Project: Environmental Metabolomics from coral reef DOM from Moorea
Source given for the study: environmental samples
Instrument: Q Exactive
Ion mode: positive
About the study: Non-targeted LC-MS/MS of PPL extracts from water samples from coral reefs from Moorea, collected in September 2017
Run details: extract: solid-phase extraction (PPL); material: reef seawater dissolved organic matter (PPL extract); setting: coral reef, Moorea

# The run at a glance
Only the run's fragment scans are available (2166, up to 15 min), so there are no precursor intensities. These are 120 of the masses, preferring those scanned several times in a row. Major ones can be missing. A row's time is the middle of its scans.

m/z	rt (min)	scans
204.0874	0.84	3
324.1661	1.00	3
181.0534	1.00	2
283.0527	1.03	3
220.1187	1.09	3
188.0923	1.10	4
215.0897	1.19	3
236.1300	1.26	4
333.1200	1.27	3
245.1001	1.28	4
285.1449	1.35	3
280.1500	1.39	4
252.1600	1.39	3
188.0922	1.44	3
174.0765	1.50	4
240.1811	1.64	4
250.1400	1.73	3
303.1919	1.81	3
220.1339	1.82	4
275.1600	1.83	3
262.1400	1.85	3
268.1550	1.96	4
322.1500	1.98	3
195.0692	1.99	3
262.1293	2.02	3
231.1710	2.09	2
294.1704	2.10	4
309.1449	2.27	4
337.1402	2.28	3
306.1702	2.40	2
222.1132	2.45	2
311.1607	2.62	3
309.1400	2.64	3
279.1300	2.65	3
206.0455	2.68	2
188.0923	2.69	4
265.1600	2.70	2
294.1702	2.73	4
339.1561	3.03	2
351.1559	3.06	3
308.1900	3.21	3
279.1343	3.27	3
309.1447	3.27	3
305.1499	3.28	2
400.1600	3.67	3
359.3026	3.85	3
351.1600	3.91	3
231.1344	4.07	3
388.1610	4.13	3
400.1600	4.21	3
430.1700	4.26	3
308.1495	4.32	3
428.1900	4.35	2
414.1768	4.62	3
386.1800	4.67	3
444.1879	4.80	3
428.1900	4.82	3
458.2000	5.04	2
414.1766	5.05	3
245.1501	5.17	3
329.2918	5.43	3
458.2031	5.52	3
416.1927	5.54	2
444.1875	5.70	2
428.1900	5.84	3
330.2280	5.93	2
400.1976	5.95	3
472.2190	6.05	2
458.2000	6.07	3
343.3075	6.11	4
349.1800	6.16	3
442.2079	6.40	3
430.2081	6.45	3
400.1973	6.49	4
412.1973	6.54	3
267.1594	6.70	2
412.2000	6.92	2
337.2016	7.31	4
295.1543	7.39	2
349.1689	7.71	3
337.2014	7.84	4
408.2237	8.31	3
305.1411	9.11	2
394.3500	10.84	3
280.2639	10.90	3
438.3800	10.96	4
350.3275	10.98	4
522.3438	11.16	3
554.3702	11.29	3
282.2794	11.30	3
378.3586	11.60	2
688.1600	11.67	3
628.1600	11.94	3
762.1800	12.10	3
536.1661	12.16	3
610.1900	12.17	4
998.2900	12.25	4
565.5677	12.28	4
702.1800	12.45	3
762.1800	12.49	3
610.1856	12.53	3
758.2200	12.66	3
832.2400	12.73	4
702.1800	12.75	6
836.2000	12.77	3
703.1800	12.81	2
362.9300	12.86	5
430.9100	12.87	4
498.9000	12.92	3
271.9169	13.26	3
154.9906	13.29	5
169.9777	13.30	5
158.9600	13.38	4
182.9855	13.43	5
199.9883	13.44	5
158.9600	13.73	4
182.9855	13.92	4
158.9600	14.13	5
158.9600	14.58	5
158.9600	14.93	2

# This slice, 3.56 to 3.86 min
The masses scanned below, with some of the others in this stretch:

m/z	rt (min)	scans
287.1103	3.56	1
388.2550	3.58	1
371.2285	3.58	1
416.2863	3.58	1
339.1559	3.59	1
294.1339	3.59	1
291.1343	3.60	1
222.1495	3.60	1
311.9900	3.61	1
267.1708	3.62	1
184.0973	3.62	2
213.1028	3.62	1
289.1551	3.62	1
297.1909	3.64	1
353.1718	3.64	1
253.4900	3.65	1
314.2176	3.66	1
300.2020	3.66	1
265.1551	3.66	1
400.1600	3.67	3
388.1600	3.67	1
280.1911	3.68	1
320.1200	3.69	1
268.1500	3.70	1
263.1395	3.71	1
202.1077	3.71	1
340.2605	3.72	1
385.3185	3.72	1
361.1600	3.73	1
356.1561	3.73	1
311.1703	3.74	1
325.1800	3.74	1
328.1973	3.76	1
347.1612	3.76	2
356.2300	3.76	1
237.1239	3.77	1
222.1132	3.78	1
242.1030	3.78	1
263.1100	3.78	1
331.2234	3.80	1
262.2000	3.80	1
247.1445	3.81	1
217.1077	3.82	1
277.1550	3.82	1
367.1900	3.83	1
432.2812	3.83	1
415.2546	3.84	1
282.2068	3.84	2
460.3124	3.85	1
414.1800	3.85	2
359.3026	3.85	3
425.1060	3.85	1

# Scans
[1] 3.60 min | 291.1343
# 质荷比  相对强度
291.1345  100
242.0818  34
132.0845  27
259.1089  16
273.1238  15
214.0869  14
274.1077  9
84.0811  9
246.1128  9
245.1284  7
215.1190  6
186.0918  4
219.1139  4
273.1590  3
Neutral losses: NH3 to 274.1077, H2O to 273.1238, CH4O to 259.1089, CH3NO to 246.1128. Tentative composition C15H19N2O4+. A better scan would help confirm this.

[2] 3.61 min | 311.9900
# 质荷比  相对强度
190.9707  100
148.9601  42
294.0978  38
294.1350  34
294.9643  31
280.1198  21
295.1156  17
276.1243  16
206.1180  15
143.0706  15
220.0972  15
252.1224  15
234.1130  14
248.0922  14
Neutral losses: NH3 to 294.9643.

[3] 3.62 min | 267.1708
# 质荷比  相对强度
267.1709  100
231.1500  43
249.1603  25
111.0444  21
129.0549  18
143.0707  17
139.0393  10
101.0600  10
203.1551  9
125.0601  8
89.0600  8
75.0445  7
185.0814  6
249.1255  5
Ion formula C14H23N2O3+; adduct and structure open.

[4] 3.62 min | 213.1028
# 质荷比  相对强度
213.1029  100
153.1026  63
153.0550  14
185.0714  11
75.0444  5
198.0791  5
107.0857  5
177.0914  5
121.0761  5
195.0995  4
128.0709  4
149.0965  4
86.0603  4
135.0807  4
Neutral losses: C2H4 to 185.0714. Peaks explained: 185.0714 C11H9N2O+, 121.0761 C7H9N2+. Ion C13H13N2O+, likely [M+H]+ of C13H12N2O; structure open.

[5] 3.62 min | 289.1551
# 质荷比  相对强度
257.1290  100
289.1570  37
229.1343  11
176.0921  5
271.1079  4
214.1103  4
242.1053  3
Neutral losses: CH4O to 257.1290, C2H4O2 to 229.1343. Peaks explained: 257.1290 C15H17N2O2+, 229.1343 C14H17N2O+. Tentatively COC(=O)c1ccc(C)cc1C1=NC(C)(C(C)C)C(=O)N1 (C16H20N2O3, [M+H]+).
Chance of each structure for C16H20N2O3 [M+H]+: COC(=O)c1ccc(C)cc1C1=NC(C)(C(C)C)C(=O)N1, p=0.62; Imazamethabenz methyl (meta), COC(=O)c1cc(C)ccc1C1=NC(C)(C(C)C)C(=O)N1, p=0.16; Rollipyrrole, C=CC1=C(C)C(=O)NC1(C=C1NC(=O)C(CC)=C1C)OC, p=0.06; CCC1=C(C)C(=O)NC1=Cc1[nH]c(C)c(C(=O)OC)c1C, p=0.04; other, p=0.12

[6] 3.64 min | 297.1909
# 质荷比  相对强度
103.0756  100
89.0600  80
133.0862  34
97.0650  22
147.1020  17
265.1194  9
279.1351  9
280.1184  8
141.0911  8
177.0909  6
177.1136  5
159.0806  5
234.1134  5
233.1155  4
Small ions: 147.1020 C7H15O3+, 133.0862 C6H13O3+, 103.0756 C5H11O2+, 97.0650 C6H9O+, 89.0600 C4H9O2+. Possible markers: 133.0862 (polyethylene glycol unit), 89.0600 (polyethylene glycol unit). Candidate ion formulas, none certain: C13H29O7+, score 0.48.

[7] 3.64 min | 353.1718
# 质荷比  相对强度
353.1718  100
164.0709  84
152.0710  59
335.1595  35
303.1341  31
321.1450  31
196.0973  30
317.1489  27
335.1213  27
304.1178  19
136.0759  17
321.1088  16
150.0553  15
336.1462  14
Neutral losses: NH3 to 336.1462, CH4O to 321.1450. Peaks explained: 321.1450 C16H21N2O5+, 304.1178 C16H18NO5+, 303.1341 C16H19N2O4+, 196.0973 C10H14NO3+, 164.0709 C9H10NO2+, 152.0710 C8H10NO2+. Tentative composition C17H25N2O6+.

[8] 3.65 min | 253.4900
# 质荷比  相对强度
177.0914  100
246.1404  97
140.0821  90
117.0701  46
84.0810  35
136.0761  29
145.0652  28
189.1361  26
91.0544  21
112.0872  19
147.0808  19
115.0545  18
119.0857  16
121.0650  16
Unassigned.

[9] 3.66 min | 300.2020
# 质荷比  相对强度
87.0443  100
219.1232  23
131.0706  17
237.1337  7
Fragments: 219.1232 C10H19O5+, 131.0706 C6H11O3+, 87.0443 C4H7O2+. Tentatively Hexaethylene glycol, OCCOCCOCCOCCOCCOCCO (C12H26O7, [M+NH4]+).
Chance of each structure for C12H26O7 [M+NH4]+: Hexaethylene glycol, OCCOCCOCCOCCOCCOCCO, p=0.61; other, p=0.39

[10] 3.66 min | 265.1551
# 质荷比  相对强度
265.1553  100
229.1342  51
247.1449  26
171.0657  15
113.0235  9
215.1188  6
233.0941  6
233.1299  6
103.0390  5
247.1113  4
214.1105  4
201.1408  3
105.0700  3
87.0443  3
Assigned ions: 247.1449 C14H19N2O2+, 229.1342 C14H17N2O+. Tentative composition C14H21N2O3+.

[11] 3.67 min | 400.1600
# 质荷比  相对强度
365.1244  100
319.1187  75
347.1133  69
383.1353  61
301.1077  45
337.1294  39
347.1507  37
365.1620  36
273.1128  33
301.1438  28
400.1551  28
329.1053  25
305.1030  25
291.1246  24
Assigned product ions: 365.1244 C18H21O8+, 347.1133 C18H19O7+, 319.1187 C17H19O6+. Ion formula C18H26NO9+; adduct and structure open.

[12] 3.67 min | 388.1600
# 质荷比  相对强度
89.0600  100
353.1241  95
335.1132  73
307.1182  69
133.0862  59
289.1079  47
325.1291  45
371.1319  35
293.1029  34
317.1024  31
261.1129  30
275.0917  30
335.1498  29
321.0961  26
Assigned ions: 353.1241 C17H21O8+, 335.1132 C17H19O7+, 89.0600 C4H9O2+. Ion C17H26NO9+, likely [M+NH4]+ of C17H22O9; structure open.

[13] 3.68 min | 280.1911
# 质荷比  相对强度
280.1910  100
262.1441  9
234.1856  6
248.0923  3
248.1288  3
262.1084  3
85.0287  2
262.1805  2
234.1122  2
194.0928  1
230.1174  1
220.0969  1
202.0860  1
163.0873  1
Neutral losses: H2O to 262.1805, CH2O2 to 234.1856. Tentative composition C16H26NO3+. A better scan would help confirm this.

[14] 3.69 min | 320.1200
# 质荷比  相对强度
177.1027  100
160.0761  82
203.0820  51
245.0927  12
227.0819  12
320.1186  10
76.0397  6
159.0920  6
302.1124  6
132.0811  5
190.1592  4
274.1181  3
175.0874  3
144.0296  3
Small ions: 76.0397 C2H6NO2+. Candidate ion formulas, none certain: C16H16F2N3O2+, score 0.09.

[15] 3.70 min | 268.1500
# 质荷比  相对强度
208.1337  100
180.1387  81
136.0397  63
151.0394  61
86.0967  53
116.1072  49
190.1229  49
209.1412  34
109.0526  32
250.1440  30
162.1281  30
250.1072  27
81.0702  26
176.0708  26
Small ions: 162.1281 C11H16N+, 116.1072 C6H14NO+, 86.0967 C5H12N+, 81.0702 C6H9+. Possible markers: 86.0967 (leucine or isoleucine immonium).

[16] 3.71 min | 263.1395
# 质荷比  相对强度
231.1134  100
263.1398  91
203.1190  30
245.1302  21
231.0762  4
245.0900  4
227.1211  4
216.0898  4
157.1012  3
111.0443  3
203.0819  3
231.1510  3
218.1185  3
Assigned product ions: 231.1134 C13H15N2O2+, 203.1190 C12H15N2O+. Ion formula C14H19N2O3+; adduct and structure open.

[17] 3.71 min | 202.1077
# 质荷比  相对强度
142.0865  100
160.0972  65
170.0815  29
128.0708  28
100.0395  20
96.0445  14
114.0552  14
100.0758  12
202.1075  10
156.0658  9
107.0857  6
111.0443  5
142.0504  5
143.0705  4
Assigned product ions: 160.0972 C7H14NO3+, 142.0865 C7H12NO2+. Ion formula C9H16NO4+; adduct and structure open.

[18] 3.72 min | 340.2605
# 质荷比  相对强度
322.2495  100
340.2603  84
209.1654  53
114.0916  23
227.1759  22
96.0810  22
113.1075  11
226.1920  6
Assigned ions: 322.2495 C18H32N3O2+, 227.1759 C12H23N2O2+, 209.1654 C12H21N2O+, 114.0916 C6H12NO+, 113.1075 C6H13N2+, 96.0810 C6H10N+. Ion formula C18H34N3O3+; adduct and structure open. Likely class: Lactams.

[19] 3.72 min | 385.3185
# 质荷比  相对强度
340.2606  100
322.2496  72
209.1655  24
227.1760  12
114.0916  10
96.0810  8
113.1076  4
Neutral losses: C2H7N to 340.2606. Small ions: 114.0916 C6H12NO+, 96.0810 C6H10N+. Candidate ion formulas, none certain: C20H41N4O3+, score 0.29.

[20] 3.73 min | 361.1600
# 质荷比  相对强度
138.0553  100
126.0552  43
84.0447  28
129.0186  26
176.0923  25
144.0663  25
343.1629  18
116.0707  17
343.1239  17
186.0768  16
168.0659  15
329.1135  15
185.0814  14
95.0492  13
Small ions: 144.0663 C6H10NO3+, 138.0553 C7H8NO2+, 129.0186 C5H5O4+, 126.0552 C6H8NO2+, 84.0447 C4H6NO+. Possible markers: 84.0447 (glutamate or glutamine fragment).

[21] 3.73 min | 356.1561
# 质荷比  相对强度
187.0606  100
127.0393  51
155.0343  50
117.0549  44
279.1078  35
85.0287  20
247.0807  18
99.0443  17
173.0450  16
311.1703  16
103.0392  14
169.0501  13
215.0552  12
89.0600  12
Assigned ions: 187.0606 C8H11O5+, 155.0343 C7H7O4+, 127.0393 C6H7O3+. Ion C13H26NO10+, likely [M+NH4]+ of C13H22O10; structure open.

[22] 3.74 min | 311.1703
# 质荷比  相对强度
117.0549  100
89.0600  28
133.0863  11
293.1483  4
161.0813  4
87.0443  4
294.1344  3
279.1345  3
Assigned product ions: 133.0863 C6H13O3+, 117.0549 C5H9O3+, 89.0600 C4H9O2+. Tentatively COC(=O)COCCOCCOCCOCCOCCO or a related isomer (C13H26O8, [M+H]+).
Chance of each structure for C13H26O8 [M+H]+: COC(=O)COCCOCCOCCOCCOCCO, p=0.21; other, p=0.79

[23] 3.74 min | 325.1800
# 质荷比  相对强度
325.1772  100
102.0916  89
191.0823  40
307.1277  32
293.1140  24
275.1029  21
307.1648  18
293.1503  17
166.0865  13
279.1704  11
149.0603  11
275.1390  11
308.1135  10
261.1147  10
Small ions: 102.0916 C5H12NO+.

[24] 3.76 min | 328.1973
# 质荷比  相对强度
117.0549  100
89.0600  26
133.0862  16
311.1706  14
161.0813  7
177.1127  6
Appears at about the same time as scan 22, and together they fit one molecule, C13H26O8, as [M+H]+ there and [M+NH4]+ here. Neutral losses: NH3 to 311.1706. Assigned product ions: 311.1706 C13H27O8+, 133.0862 C6H13O3+, 117.0549 C5H9O3+, 89.0600 C4H9O2+. [M+NH4]+ of C13H26O8, probably COC(=O)COCCOCCOCCOCCOCCO.
Chance of each structure for C13H26O8 [M+NH4]+: COC(=O)COCCOCCOCCOCCOCCO, p=0.73; other, p=0.27

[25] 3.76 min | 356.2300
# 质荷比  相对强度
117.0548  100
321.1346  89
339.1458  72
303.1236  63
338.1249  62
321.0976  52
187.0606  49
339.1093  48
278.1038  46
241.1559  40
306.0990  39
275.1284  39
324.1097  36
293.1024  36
Small ions: 117.0548 C5H9O3+.

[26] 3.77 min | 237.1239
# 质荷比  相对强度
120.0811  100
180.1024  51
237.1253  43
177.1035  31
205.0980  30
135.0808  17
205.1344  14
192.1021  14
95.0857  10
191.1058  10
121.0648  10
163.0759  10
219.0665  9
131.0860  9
Neutral losses: CH4O to 205.0980, CH3NO to 192.1021, C2H4O2 to 177.1035. Peaks explained: 180.1024 C10H14NO2+, 120.0811 C8H10N+. Tentatively methyl (2S)-2-[(2-aminoacetyl)amino]-3-phenylpropanoate, COC(=O)C(Cc1ccccc1)NC(=O)CN or a related isomer (C12H16N2O3, [M+H]+). Likely class: Carboxylic acids and derivatives.

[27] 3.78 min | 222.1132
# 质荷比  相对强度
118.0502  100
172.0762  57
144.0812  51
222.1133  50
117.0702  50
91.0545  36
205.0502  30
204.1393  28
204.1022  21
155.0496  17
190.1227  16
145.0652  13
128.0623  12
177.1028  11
Peaks explained: 172.0762 C11H10NO+, 118.0502 C4H8NO3+. Ion formula C12H16NO3+; adduct and structure open.

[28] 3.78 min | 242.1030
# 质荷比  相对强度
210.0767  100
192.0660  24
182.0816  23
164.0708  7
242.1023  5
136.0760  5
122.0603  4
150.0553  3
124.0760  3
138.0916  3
Assigned ions: 210.0767 C10H12NO4+, 192.0660 C10H10NO3+, 182.0816 C9H12NO3+, 164.0708 C9H10NO2+. Ion C11H16NO5+, likely [M+H]+ of C11H15NO5; structure open.

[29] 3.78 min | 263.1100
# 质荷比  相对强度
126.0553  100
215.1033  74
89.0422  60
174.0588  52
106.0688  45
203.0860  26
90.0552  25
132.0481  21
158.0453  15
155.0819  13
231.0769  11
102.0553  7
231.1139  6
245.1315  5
Small ions: 155.0819 C7H11N2O2+, 126.0553 C6H8NO2+, 102.0553 C4H8NO2+, 90.0552 C3H8NO2+.

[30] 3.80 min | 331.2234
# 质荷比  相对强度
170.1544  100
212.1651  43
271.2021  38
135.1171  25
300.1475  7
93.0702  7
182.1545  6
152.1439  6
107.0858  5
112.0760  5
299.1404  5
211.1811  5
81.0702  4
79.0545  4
Neutral losses: C2H4O2 to 271.2021. Tentative composition C16H31N2O5+.

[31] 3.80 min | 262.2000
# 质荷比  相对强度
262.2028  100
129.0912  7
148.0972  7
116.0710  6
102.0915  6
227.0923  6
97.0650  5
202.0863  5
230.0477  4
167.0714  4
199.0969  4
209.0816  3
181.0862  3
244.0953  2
Small ions: 148.0972 C6H14NO3+, 129.0912 C7H13O2+, 116.0710 C5H10NO2+, 102.0915 C5H12NO+.

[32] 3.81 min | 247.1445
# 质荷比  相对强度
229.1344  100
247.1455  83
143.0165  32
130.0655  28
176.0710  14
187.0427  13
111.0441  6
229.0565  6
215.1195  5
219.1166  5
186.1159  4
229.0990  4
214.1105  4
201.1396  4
Assigned product ions: 229.1344 C14H17N2O+, 176.0710 C10H10NO2+, 130.0655 C9H8N+, 111.0441 C6H7O2+. Ion formula C14H19N2O2+; adduct and structure open.

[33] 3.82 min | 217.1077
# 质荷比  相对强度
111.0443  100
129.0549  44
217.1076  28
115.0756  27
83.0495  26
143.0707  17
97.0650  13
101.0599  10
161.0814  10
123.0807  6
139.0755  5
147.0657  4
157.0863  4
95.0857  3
Fragment formulas: 129.0549 C6H9O3+, 115.0756 C6H11O2+, 111.0443 C6H7O2+, 83.0495 C5H7O+. Ion formula C10H17O5+; adduct and structure open.

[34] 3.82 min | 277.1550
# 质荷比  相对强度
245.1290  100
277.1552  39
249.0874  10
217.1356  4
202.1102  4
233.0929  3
Tentative composition C15H21N2O3+.

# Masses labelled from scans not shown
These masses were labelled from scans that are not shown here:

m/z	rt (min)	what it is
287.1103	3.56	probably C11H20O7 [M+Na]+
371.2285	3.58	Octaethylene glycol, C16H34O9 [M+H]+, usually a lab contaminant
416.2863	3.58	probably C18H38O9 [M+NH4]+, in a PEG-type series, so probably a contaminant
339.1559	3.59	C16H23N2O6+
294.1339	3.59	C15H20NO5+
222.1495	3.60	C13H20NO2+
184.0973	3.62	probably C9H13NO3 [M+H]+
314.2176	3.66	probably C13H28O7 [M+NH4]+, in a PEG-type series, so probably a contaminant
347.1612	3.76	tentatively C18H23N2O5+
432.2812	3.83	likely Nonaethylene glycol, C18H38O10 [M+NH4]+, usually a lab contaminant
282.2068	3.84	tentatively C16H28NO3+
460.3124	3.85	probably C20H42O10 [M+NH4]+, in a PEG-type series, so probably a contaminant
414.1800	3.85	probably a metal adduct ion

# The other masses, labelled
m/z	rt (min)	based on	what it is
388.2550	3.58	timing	probably [M+NH4]+ of the molecule that gives 371.2285 (Octaethylene glycol), usually a lab contaminant
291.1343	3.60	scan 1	tentatively C15H19N2O4+
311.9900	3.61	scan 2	no label
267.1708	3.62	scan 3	C14H23N2O3+
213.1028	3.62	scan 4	probably C13H12N2O [M+H]+
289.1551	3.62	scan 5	tentatively COC(=O)c1ccc(C)cc1C1=NC(C)(C(C)C)C(=O)N1, C16H20N2O3 [M+H]+
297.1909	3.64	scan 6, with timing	probably [M+H]+ of the molecule that gives 314.2176 (C13H28O7), in a PEG-type series, so probably a contaminant
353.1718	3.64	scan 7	tentatively C17H25N2O6+
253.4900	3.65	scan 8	no label
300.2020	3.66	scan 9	tentatively Hexaethylene glycol, C12H26O7 [M+NH4]+, usually a lab contaminant
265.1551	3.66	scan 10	tentatively C14H21N2O3+
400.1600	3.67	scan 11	C18H26NO9+
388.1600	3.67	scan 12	probably C17H22O9 [M+NH4]+
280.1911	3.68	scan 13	tentatively C16H26NO3+
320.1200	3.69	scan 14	no label
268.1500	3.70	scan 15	no label
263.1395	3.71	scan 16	C14H19N2O3+
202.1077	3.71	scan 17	C9H16NO4+
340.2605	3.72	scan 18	C18H34N3O3+
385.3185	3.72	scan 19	no label
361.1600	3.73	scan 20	no label
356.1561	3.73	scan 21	probably C13H22O10 [M+NH4]+
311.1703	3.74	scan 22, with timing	probably [M+H]+ of the molecule that gives 328.1973 (likely COC(=O)COCCOCCOCCOCCOCCO), usually a lab contaminant
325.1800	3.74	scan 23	no label
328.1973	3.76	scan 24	likely COC(=O)COCCOCCOCCOCCOCCO, C13H26O8 [M+NH4]+, usually a lab contaminant
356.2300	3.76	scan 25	no label
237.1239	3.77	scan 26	tentatively methyl (2S)-2-[(2-aminoacetyl)amino]-3-phenylpropanoate or an isomer, C12H16N2O3 [M+H]+
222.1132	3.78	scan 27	C12H16NO3+
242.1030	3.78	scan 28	probably C11H15NO5 [M+H]+
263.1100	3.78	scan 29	no label
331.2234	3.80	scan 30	tentatively C16H31N2O5+
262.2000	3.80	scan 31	no label
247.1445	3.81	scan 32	C14H19N2O2+
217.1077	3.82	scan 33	C10H17O5+
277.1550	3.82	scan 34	tentatively C15H21N2O3+
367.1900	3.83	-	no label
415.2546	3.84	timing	probably [M+H]+ of the molecule that gives 432.2812 (likely Nonaethylene glycol), usually a lab contaminant
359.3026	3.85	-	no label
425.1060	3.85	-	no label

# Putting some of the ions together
- At 3.58 min, 2 masses probably come from one molecule, Octaethylene glycol (C16H34O9), usually a lab contaminant: 371.2285 [M+H]+ and 388.2550 [M+NH4]+.
- At 3.66 min, 2 masses probably come from one molecule, C13H28O7, in a PEG-type series, so probably a contaminant: 314.2176 [M+NH4]+ and 297.1909 [M+H]+.
- At 3.76 min, 2 masses probably come from one molecule, likely COC(=O)COCCOCCOCCOCCOCCO (C13H26O8), usually a lab contaminant: 328.1973 [M+NH4]+ and 311.1703 [M+H]+.
- At 3.83 min, 2 masses probably come from one molecule, likely Nonaethylene glycol (C18H38O10), usually a lab contaminant: 432.2812 [M+NH4]+ and 415.2546 [M+H]+.